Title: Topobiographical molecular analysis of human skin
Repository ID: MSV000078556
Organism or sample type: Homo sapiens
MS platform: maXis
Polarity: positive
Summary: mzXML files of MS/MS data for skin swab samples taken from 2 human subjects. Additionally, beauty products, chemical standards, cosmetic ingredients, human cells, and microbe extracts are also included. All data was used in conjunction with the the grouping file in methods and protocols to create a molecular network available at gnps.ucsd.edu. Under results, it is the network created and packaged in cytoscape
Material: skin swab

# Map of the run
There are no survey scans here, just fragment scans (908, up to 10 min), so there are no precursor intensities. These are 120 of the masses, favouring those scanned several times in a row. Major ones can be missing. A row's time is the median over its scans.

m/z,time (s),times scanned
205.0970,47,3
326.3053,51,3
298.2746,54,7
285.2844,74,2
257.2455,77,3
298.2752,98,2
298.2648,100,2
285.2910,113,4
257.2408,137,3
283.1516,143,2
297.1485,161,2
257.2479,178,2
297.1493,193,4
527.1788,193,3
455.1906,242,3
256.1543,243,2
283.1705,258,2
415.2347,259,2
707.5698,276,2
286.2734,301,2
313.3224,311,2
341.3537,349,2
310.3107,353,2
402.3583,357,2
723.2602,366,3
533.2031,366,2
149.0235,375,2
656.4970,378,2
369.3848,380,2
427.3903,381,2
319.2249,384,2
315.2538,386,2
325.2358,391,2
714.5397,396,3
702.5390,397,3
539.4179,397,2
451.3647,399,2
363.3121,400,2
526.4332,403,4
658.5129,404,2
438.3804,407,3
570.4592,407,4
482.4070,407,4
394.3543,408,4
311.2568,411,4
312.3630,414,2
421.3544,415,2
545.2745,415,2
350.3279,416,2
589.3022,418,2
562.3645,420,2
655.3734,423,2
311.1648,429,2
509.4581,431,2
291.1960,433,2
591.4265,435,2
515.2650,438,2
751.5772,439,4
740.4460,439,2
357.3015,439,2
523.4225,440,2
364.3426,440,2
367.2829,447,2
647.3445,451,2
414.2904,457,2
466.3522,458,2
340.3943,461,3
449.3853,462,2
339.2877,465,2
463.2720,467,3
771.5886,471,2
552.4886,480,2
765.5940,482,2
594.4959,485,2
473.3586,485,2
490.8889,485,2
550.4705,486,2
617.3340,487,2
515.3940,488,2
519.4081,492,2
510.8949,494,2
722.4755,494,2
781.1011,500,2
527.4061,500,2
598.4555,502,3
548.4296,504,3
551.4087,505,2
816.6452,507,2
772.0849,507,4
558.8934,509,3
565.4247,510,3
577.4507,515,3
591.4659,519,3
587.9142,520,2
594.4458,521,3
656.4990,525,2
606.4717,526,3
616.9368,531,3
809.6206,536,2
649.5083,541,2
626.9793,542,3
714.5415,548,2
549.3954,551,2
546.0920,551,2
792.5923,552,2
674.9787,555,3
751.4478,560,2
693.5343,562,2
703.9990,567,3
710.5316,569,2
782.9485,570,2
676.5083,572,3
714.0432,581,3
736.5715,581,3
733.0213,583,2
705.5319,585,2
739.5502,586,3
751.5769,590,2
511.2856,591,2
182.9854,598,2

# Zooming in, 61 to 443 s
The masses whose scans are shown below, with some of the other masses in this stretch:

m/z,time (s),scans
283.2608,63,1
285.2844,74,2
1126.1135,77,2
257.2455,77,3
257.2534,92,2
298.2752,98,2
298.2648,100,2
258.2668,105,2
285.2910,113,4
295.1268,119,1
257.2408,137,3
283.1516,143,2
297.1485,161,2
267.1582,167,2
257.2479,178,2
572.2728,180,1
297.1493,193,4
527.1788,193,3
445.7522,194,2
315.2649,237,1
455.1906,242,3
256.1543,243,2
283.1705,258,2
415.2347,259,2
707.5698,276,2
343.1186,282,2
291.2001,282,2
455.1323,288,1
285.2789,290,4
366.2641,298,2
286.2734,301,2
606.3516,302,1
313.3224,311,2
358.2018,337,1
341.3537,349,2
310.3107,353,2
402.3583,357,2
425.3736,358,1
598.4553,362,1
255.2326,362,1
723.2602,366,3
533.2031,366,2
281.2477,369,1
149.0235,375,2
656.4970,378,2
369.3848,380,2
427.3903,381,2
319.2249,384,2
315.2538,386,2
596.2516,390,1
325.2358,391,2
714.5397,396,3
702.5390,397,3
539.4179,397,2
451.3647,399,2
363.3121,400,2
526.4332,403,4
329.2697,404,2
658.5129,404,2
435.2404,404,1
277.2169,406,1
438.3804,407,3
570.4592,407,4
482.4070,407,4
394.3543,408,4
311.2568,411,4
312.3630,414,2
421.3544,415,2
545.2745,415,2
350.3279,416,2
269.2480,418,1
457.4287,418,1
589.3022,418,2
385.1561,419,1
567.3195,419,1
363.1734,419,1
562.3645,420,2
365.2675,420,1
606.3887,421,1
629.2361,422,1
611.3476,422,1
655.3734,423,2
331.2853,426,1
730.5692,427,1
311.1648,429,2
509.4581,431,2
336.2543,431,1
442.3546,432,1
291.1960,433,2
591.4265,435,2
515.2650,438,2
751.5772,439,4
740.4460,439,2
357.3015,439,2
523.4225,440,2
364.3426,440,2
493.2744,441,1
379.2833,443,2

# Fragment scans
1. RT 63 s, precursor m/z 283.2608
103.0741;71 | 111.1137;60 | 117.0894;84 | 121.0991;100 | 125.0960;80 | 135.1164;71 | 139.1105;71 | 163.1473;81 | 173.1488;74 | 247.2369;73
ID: Ion formula probably C18H35O2+. This scan alone may not settle the call.

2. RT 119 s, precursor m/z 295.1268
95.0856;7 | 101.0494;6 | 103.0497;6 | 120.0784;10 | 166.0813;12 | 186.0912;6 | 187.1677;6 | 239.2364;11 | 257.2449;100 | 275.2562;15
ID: Ion formula probably C14H19N2O5+. This scan alone may not settle the call. Some main peaks are unassigned, so the spectrum may be mixed.

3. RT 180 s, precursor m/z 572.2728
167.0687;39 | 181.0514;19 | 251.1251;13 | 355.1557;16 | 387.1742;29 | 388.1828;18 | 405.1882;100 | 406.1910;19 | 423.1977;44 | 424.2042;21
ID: Ion formula probably C27H42NO12+. Confidence 0.75.
Annotated peaks: 167.0687 C9H11O3+; 251.1251 C14H19O4+; 355.1557 C14H27O10+; 388.1828 C14H30NO11+ (C13H12O lost); 405.1882 C22H29O7+ (C5H13NO5 lost); 423.1977 C22H31O8+ (C5H11NO4 lost)

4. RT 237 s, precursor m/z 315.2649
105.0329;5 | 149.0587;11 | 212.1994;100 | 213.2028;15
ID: Ion formula C17H35N2O3+; adduct and structure open. Confidence 0.99.
Ranked candidates for C17H34N2O3 [M+H]+: 2-[3-(decanoylamino)propyl-dimethylazaniumyl]acetate, CCCCCCCCCC(=O)NCCC[N+](C)(C)CC(=O)[O-] 0.53; none of these 0.47
Annotated peaks: 105.0329 C7H5O+; 149.0587 C9H9O2+; 212.1994 C13H26NO+ (C4H9NO2 lost)

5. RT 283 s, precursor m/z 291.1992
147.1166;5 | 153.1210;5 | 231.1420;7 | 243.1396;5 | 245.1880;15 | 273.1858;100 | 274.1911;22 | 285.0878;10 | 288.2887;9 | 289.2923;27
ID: Ion C15H31O3S+, likely [M+H]+ of C15H30O3S; structure open. This scan alone may not settle the call. Confidence 0.71.
Annotated peaks: 147.1166 C11H15+; 231.1420 C12H23O2S+ (C3H8O lost); 243.1396 C13H23O2S+; 273.1858 C15H29O2S+ (H2O lost)

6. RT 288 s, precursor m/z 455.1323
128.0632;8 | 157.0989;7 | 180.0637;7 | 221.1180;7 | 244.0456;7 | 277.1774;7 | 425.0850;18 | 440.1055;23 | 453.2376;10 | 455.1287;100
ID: Ion formula probably C22H24NaO9+.

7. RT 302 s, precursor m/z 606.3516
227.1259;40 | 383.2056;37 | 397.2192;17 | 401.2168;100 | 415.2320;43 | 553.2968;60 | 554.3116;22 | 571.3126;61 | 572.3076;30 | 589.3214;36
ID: Ion formula C29H52NO12+; adduct and structure open. Confidence 0.98. Likely class: Glycerolipids.
Annotated peaks: 227.1259 C12H19O4+; 383.2056 C20H31O7+; 397.2192 C21H33O7+; 401.2168 C20H33O8+; 415.2320 C21H35O8+ (C8H17NO4 lost); 553.2968 C29H45O10+ (2 H2O + NH3 lost); 554.3116 C25H48NO12+ (C4H4 lost); 571.3126 C29H47O11+ (H2O + NH3 lost); 572.3076 C28H46NO11+; 589.3214 C29H49O12+ (NH3 lost)

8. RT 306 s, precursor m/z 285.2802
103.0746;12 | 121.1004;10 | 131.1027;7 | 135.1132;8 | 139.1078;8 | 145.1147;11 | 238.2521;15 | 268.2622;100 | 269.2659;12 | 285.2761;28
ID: Ion formula probably C18H37O2+. This scan alone may not settle the call. Some main peaks are unassigned, so the spectrum may be mixed.

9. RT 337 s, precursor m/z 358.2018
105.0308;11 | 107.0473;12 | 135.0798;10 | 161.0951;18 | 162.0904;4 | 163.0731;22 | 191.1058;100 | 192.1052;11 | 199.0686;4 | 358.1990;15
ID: Ion formula C21H28NO4+; adduct and structure open. Confidence 0.98. Likely class: Benzene and substituted derivatives.
Annotated peaks: 107.0473 C7H7O+; 135.0798 C9H11O+; 161.0951 C11H13O+ (C10H15NO3 lost); 162.0904 C10H12NO+ (C11H16O3 lost); 163.0731 C10H11O2+ (C11H17NO2 lost); 191.1058 C12H15O2+ (C9H13NO2 lost); 358.1990 precursor

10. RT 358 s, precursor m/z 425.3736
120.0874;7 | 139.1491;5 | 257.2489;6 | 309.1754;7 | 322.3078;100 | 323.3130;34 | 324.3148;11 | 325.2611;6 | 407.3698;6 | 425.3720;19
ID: Tentatively CCCCCCCCC=CCCCCCCCC(=O)NCCC[N+](C)(C)CC(=O)[O-] or a related isomer (C25H48N2O3, [M+H]+). Confidence 0.63.
Annotated peaks: 139.1491 C10H19+; 257.2489 C16H33O2+ (C9H16N2O lost); 322.3078 C21H40NO+ (C4H9NO2 lost); 425.3720 precursor

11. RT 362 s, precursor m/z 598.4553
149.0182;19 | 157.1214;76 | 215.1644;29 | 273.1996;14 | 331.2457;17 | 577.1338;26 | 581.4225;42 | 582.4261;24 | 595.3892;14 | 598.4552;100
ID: Ion formula probably C30H64NO10+. This ion alone may not settle the call.

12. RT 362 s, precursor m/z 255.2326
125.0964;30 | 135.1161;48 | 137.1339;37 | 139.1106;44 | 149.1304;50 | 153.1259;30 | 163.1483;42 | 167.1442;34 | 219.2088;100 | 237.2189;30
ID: Ion formula probably C16H31O2+. Confidence 0.80.
Annotated peaks: 125.0964 C8H13O+ (C8H18O lost); 135.1161 C10H15+; 139.1106 C9H15O+ (C7H16O lost); 153.1259 C10H17O+ (C6H14O lost); 219.2088 C16H27+ (2 H2O lost); 237.2189 C16H29O+ (H2O lost)

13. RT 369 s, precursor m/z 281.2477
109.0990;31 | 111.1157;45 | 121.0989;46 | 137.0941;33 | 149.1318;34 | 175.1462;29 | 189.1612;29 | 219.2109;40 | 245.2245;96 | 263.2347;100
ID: Ion formula C18H33O2+; adduct and structure open. Confidence 0.98.
Annotated peaks: 109.0990 C8H13+ (C10H20O2 lost); 111.1157 C8H15+ (C10H18O2 lost); 121.0989 C9H13+ (C9H20O2 lost); 137.0941 C9H13O+ (C9H20O lost); 149.1318 C11H17+ (C7H16O2 lost); 219.2109 C16H27+ (C2H6O2 lost); 245.2245 C18H29+ (2 H2O lost); 263.2347 C18H31O+ (H2O lost)

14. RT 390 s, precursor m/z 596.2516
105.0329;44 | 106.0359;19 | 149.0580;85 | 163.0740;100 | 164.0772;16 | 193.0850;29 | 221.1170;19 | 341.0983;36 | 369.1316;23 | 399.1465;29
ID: Ion formula C32H38NO10+; adduct and structure open. Confidence 0.93.
Annotated peaks: 105.0329 C7H5O+; 149.0580 C9H9O2+; 163.0740 C10H11O2+; 193.0850 C11H13O3+; 221.1170 C13H17O3+; 341.0983 C19H17O6+; 369.1316 C21H21O6+

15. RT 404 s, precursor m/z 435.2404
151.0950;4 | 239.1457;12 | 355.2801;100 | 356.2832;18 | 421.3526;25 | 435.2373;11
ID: Ion C19H40NaO7S+, likely [M+Na]+ of C19H40O7S; structure open. This scan alone may not settle the call. Confidence 0.86.
Ranked candidates for C19H40O7S [M+Na]+: 2-[2-(2-tridecoxyethoxy)ethoxy]ethyl hydrogen sulfate, CCCCCCCCCCCCCOCCOCCOCCOS(=O)(=O)O 0.38; none of these 0.62
Annotated peaks: 151.0950 C6H15O4+; 355.2801 C19H40NaO4+ (SO3 lost); 435.2373 precursor

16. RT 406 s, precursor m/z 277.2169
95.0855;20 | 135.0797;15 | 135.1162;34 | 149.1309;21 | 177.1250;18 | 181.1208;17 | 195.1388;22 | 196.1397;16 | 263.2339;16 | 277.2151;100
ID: Ion formula C18H29O2+; adduct and structure open. Confidence 0.99.
Annotated peaks: 95.0855 C7H11+ (C11H18O2 lost); 135.0797 C9H11O+ (C9H18O lost); 135.1162 C10H15+ (C8H14O2 lost); 149.1309 C11H17+ (C7H12O2 lost); 177.1250 C12H17O+ (C6H12O lost); 181.1208 C11H17O2+ (C7H12 lost); 195.1388 C12H19O2+ (C6H10 lost); 277.2151 precursor

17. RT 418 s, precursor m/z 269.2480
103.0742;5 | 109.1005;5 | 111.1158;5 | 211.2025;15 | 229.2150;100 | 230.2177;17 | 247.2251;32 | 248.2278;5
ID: Ion formula C17H33O2+; adduct and structure open. Confidence 0.99. Likely class: Fatty Acyls.
Annotated peaks: 103.0742 C5H11O2+ (C12H22 lost); 109.1005 C8H13+ (C9H20O2 lost); 111.1158 C8H15+ (C9H18O2 lost); 211.2025 C14H27O+ (C3H6O lost); 229.2150 C14H29O2+ (C3H4 lost)

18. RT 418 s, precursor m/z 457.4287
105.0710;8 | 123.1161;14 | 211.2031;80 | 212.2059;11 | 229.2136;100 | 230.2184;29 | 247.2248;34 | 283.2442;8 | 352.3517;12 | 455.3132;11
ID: Ion formula probably C28H57O4+. This scan alone may not settle the call. Confidence 0.83.
Annotated peaks: 105.0710 C8H9+; 123.1161 C9H15+; 211.2031 C14H27O+; 229.2136 C14H29O2+; 247.2248 C14H31O3+

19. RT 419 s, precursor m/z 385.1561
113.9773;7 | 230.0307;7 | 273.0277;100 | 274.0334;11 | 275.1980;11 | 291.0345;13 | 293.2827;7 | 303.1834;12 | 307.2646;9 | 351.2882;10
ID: [M+Na]+ of C20H27O4P; best candidate, uncertain: 2-Ethylhexyl diphenyl phosphate, CCCCC(CC)COP(=O)(Oc1ccccc1)Oc1ccccc1. Confidence 0.61.
Ranked candidates for C20H27O4P [M+Na]+: 2-Ethylhexyl diphenyl phosphate, CCCCC(CC)COP(=O)(Oc1ccccc1)Oc1ccccc1 0.61; none of these 0.39
Annotated peaks: 273.0277 C12H11NaO4P+ (C8H16 lost)

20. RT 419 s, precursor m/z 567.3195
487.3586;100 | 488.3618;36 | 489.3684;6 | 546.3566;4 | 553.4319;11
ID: Tentatively CCCCCCCCCCCCCOCCOCCOCCOCCOCCOCCOS(=O)(=O)O or a related isomer (C25H52O10S, [M+Na]+). Confidence 0.62. Likely class: Organic sulfuric acids and derivatives.
Annotated peaks: 487.3586 C25H52NaO7+ (SO3 lost)

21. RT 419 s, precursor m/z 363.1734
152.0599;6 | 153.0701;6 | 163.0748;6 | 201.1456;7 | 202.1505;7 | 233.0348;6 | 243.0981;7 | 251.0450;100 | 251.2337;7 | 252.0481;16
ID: Appears at about the same time as scan 19, and the two masses fit one molecule, C20H27O4P, as [M+Na]+ there and [M+H]+ here. [M+H]+ of C20H27O4P; best candidate, uncertain: 2-Ethylhexyl diphenyl phosphate, CCCCC(CC)COP(=O)(Oc1ccccc1)Oc1ccccc1. Confidence 0.59. Likely class: Organic phosphoric acids and derivatives.
Ranked candidates for C20H27O4P [M+H]+: 2-Ethylhexyl diphenyl phosphate, CCCCC(CC)COP(=O)(Oc1ccccc1)Oc1ccccc1 0.59; octyl diphenyl phosphate, CCCCCCCCOP(=O)(Oc1ccccc1)Oc1ccccc1 0.06; 4,5-dimethylhexyl diphenyl phosphate, CC(C)C(C)CCCOP(=O)(Oc1ccccc1)Oc1ccccc1 0.05; 5-methylheptyl diphenyl phosphate, CCC(C)CCCCOP(=O)(Oc1ccccc1)Oc1ccccc1 0.05; none of these 0.25
Annotated peaks: 153.0701 C12H9+; 233.0348 C12H10O3P+ (C8H18O lost); 251.0450 C12H12O4P+ (C8H16 lost)

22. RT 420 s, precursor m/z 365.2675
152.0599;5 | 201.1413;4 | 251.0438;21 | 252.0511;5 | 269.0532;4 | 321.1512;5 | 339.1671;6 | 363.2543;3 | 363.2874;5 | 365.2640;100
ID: Ion formula C20H38NaO4+; adduct and structure open. This ion alone may not settle the call.

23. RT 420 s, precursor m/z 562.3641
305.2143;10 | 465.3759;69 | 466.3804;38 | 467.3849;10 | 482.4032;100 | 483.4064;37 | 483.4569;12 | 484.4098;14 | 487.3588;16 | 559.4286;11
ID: Comes out with scan 20, and together they fit one molecule, C25H52O10S, as [M+Na]+ there and [M+NH4]+ here. The ion is then C25H56NO10S+.

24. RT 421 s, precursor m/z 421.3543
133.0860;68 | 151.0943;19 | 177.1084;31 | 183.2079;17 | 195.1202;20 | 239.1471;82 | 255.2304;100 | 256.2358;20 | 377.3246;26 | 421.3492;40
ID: Ion C23H49O6+, likely [M+H]+ of C23H48O6; structure open. This scan alone may not settle the call. Confidence 0.79.
Ranked candidates for C23H48O6 [M+H]+: 2-[2-[2-[2-(2-tridecoxyethoxy)ethoxy]ethoxy]ethoxy]ethanol, CCCCCCCCCCCCCOCCOCCOCCOCCOCCO 0.12; CC(C)CCCCCCCCCCOCCOCCOCCOCCOCCO 0.03; none of these 0.85
Annotated peaks: 151.0943 C6H15O4+; 183.2079 C13H27+; 195.1202 C8H19O5+; 239.1471 C10H23O6+ (C13H26 lost); 377.3246 C21H45O5+ (C2H4O lost); 421.3492 precursor

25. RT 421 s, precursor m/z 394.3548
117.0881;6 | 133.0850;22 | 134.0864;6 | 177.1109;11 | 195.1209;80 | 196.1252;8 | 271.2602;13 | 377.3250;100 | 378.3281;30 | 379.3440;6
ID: Ion C21H48NO5+, likely [M+NH4]+ of C21H44O5; structure open. Confidence 0.75.
Ranked candidates for C21H44O5 [M+NH4]+: 2-[2-[2-(2-tridecoxyethoxy)ethoxy]ethoxy]ethanol, CCCCCCCCCCCCCOCCOCCOCCOCCO 0.10; none of these 0.90
Annotated peaks: 195.1209 C8H19O5+ (C13H29N lost); 377.3250 C21H45O5+ (NH3 lost)

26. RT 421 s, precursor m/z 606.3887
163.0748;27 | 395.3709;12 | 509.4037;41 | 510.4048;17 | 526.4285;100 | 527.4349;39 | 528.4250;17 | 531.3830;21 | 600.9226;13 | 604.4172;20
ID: Ion formula probably C27H60NO11S+. This scan alone may not settle the call.

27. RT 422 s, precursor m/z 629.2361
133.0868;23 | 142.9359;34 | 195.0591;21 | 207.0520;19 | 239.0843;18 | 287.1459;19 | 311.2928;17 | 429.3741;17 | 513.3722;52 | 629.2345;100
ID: Ion formula probably C36H37O10+. This ion alone may not settle the call. Some main peaks are unassigned, so the spectrum may be mixed.

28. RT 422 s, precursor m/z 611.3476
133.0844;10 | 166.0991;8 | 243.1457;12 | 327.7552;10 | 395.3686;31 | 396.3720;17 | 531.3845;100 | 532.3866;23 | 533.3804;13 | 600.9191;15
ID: Ion formula probably C27H56NaO11S+. This scan alone may not settle the call. Confidence 0.51.
Ranked candidates for C27H56O11S [M+Na]+: CCCCCCCCCCCCCOCCOCCOCCOCCOCCOCCOCCOS(=O)(=O)O 0.26; none of these 0.74
Annotated peaks: 133.0844 C6H13O3+; 531.3845 C27H56NaO8+ (SO3 lost)

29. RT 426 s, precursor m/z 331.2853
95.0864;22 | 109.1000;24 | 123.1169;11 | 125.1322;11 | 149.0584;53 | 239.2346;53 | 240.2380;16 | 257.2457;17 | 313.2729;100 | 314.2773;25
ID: Ion C19H39O4+, likely [M+H]+ of C19H38O4; structure open. Confidence 0.93.
Annotated peaks: 95.0864 C7H11+; 109.1000 C8H13+; 123.1169 C9H15+; 125.1322 C9H17+; 239.2346 C16H31O+ (C3H8O3 lost); 257.2457 C16H33O2+ (C3H6O2 lost); 313.2729 C19H37O3+ (H2O lost)

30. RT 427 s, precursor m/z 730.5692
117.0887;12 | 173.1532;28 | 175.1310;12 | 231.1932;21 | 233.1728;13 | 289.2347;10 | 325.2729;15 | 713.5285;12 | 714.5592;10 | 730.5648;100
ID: Ion formula probably C37H80NO12+. This ion alone may not settle the call.

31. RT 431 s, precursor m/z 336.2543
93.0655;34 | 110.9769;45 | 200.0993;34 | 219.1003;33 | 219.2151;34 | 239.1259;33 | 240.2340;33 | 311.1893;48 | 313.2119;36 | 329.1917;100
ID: Ion formula probably C20H34NO3+. This scan alone may not settle the call. Some main peaks are unassigned, so the spectrum may be mixed.

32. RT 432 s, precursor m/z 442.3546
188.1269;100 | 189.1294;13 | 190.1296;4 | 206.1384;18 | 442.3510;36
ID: Ion C25H48NO5+, likely [M+H]+ of C25H47NO5; structure open. Confidence 0.96. Likely class: Fatty Acyls.
Annotated peaks: 188.1269 C9H18NO3+; 206.1384 C9H20NO4+; 442.3510 precursor

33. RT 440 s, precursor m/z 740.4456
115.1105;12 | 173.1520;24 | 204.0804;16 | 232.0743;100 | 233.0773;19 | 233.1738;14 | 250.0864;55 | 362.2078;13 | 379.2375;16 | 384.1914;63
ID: Ion formula probably C48H58N3O4+. This ion alone may not settle the call. Confidence 0.56.
Annotated peaks: 115.1105 C7H15O+; 173.1520 C10H21O2+; 204.0804 C15H10N+; 232.0743 C16H10NO+; 233.1738 C12H25O4+; 250.0864 C16H12NO2+

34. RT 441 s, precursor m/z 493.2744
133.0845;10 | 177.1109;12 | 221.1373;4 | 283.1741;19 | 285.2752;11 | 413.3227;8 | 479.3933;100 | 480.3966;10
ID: Ion formula probably C22H46NaO8S+. Some main peaks are unassigned, so the spectrum may be mixed.

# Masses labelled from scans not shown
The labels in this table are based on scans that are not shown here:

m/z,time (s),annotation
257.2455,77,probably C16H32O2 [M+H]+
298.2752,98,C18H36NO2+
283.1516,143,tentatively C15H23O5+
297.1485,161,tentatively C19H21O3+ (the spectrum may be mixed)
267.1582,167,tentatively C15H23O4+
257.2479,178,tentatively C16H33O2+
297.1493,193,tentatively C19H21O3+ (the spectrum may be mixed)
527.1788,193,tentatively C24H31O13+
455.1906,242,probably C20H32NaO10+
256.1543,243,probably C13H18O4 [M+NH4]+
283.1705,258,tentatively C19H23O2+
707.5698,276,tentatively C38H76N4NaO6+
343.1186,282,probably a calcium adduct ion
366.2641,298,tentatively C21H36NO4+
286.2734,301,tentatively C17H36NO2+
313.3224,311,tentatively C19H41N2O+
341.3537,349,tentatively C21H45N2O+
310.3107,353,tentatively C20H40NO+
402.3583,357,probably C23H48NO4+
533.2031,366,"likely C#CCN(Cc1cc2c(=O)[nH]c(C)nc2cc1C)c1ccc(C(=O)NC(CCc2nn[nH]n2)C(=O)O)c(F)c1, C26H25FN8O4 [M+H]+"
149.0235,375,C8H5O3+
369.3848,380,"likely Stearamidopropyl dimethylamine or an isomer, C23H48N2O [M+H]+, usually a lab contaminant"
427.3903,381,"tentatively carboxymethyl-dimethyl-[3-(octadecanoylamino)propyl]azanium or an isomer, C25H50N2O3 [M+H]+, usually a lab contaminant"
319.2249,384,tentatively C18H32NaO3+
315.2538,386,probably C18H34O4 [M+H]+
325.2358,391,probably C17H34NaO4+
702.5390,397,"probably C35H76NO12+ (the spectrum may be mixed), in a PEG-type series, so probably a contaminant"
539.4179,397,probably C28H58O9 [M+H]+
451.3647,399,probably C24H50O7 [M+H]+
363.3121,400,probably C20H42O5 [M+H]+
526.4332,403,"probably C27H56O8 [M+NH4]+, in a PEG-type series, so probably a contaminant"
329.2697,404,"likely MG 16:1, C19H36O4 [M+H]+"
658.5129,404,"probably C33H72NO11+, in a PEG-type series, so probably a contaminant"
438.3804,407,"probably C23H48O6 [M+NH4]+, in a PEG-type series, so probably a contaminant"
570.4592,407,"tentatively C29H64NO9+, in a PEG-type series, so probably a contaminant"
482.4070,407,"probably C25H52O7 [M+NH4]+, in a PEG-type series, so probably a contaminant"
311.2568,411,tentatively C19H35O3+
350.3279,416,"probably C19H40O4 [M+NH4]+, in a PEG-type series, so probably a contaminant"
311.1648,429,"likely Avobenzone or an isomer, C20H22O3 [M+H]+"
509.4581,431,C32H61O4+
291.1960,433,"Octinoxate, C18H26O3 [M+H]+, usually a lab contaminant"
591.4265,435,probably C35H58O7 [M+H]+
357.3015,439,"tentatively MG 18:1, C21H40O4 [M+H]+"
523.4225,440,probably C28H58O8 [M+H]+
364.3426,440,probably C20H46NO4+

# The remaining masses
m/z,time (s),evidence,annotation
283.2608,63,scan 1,tentatively C18H35O2+
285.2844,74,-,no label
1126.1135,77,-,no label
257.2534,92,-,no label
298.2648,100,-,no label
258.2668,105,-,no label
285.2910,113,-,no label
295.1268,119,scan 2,tentatively C14H19N2O5+ (the spectrum may be mixed)
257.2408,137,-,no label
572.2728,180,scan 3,tentatively C27H42NO12+
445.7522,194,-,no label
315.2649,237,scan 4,C17H35N2O3+
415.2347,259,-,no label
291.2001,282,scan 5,probably C15H30O3S [M+H]+
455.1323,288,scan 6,tentatively C22H24NaO9+
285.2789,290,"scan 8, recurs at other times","tentatively C18H37O2+ (the spectrum may be mixed) (perhaps background, or a peak's tail)"
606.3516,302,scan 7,C29H52NO12+
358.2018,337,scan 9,C21H28NO4+
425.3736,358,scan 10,"tentatively CCCCCCCCC=CCCCCCCCC(=O)NCCC[N+](C)(C)CC(=O)[O-] or an isomer, C25H48N2O3 [M+H]+, usually a lab contaminant"
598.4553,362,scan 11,tentatively C30H64NO10+
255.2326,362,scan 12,tentatively C16H31O2+
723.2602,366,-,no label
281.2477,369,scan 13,C18H33O2+
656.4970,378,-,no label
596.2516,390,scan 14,C32H38NO10+
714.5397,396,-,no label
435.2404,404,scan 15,probably C19H40O7S [M+Na]+
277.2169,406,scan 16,C18H29O2+
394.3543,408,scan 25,"probably C21H44O5 [M+NH4]+, in a PEG-type series, so probably a contaminant"
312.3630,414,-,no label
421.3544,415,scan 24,probably C23H48O6 [M+H]+
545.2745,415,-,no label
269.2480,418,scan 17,C17H33O2+
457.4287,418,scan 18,tentatively C28H57O4+
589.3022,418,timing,"probably [M+2Na-H]+ of the molecule that gives 567.3195 (tentatively CCCCCCCCCCCCCOCCOCCOCCOCCOCCOCCOS(=O)(=O)O or an isomer), usually a lab contaminant"
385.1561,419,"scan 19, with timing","probably [M+Na]+ of the molecule that gives 363.1734 (tentatively 2-Ethylhexyl diphenyl phosphate), usually a lab contaminant"
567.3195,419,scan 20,"tentatively CCCCCCCCCCCCCOCCOCCOCCOCCOCCOCCOS(=O)(=O)O or an isomer, C25H52O10S [M+Na]+, usually a lab contaminant"
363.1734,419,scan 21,"tentatively 2-Ethylhexyl diphenyl phosphate, C20H27O4P [M+H]+, usually a lab contaminant"
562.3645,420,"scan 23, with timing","probably [M+NH4]+ of the molecule that gives 567.3195 (tentatively CCCCCCCCCCCCCOCCOCCOCCOCCOCCOCCOS(=O)(=O)O or an isomer), usually a lab contaminant"
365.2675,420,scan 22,probably C20H38NaO4+
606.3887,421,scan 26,tentatively C27H60NO11S+
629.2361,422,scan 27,tentatively C36H37O10+ (the spectrum may be mixed)
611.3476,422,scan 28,tentatively C27H56NaO11S+
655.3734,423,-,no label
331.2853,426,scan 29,probably C19H38O4 [M+H]+
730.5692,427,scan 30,tentatively C37H80NO12+
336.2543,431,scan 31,tentatively C20H34NO3+ (the spectrum may be mixed)
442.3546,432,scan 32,probably C25H47NO5 [M+H]+
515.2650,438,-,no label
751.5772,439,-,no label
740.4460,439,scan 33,tentatively C48H58N3O4+
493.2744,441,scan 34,tentatively C22H46NaO8S+ (the spectrum may be mixed)
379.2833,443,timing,probably [M+Na]+ of the molecule that gives 357.3015 (tentatively MG 18:1)

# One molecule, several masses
- At 419 s, 3 masses probably come from one molecule, tentatively CCCCCCCCCCCCCOCCOCCOCCOCCOCCOCCOS(=O)(=O)O or an isomer (C25H52O10S), usually a lab contaminant: 567.3195 [M+Na]+, 562.3645 [M+NH4]+ and 589.3022 [M+2Na-H]+.
- At 419 s, 2 masses probably come from one molecule, tentatively 2-Ethylhexyl diphenyl phosphate (C20H27O4P), usually a lab contaminant: 363.1734 [M+H]+ and 385.1561 [M+Na]+.
- At 439 s, 2 masses probably come from one molecule, tentatively MG 18:1 (C21H40O4): 357.3015 [M+H]+ and 379.2833 [M+Na]+.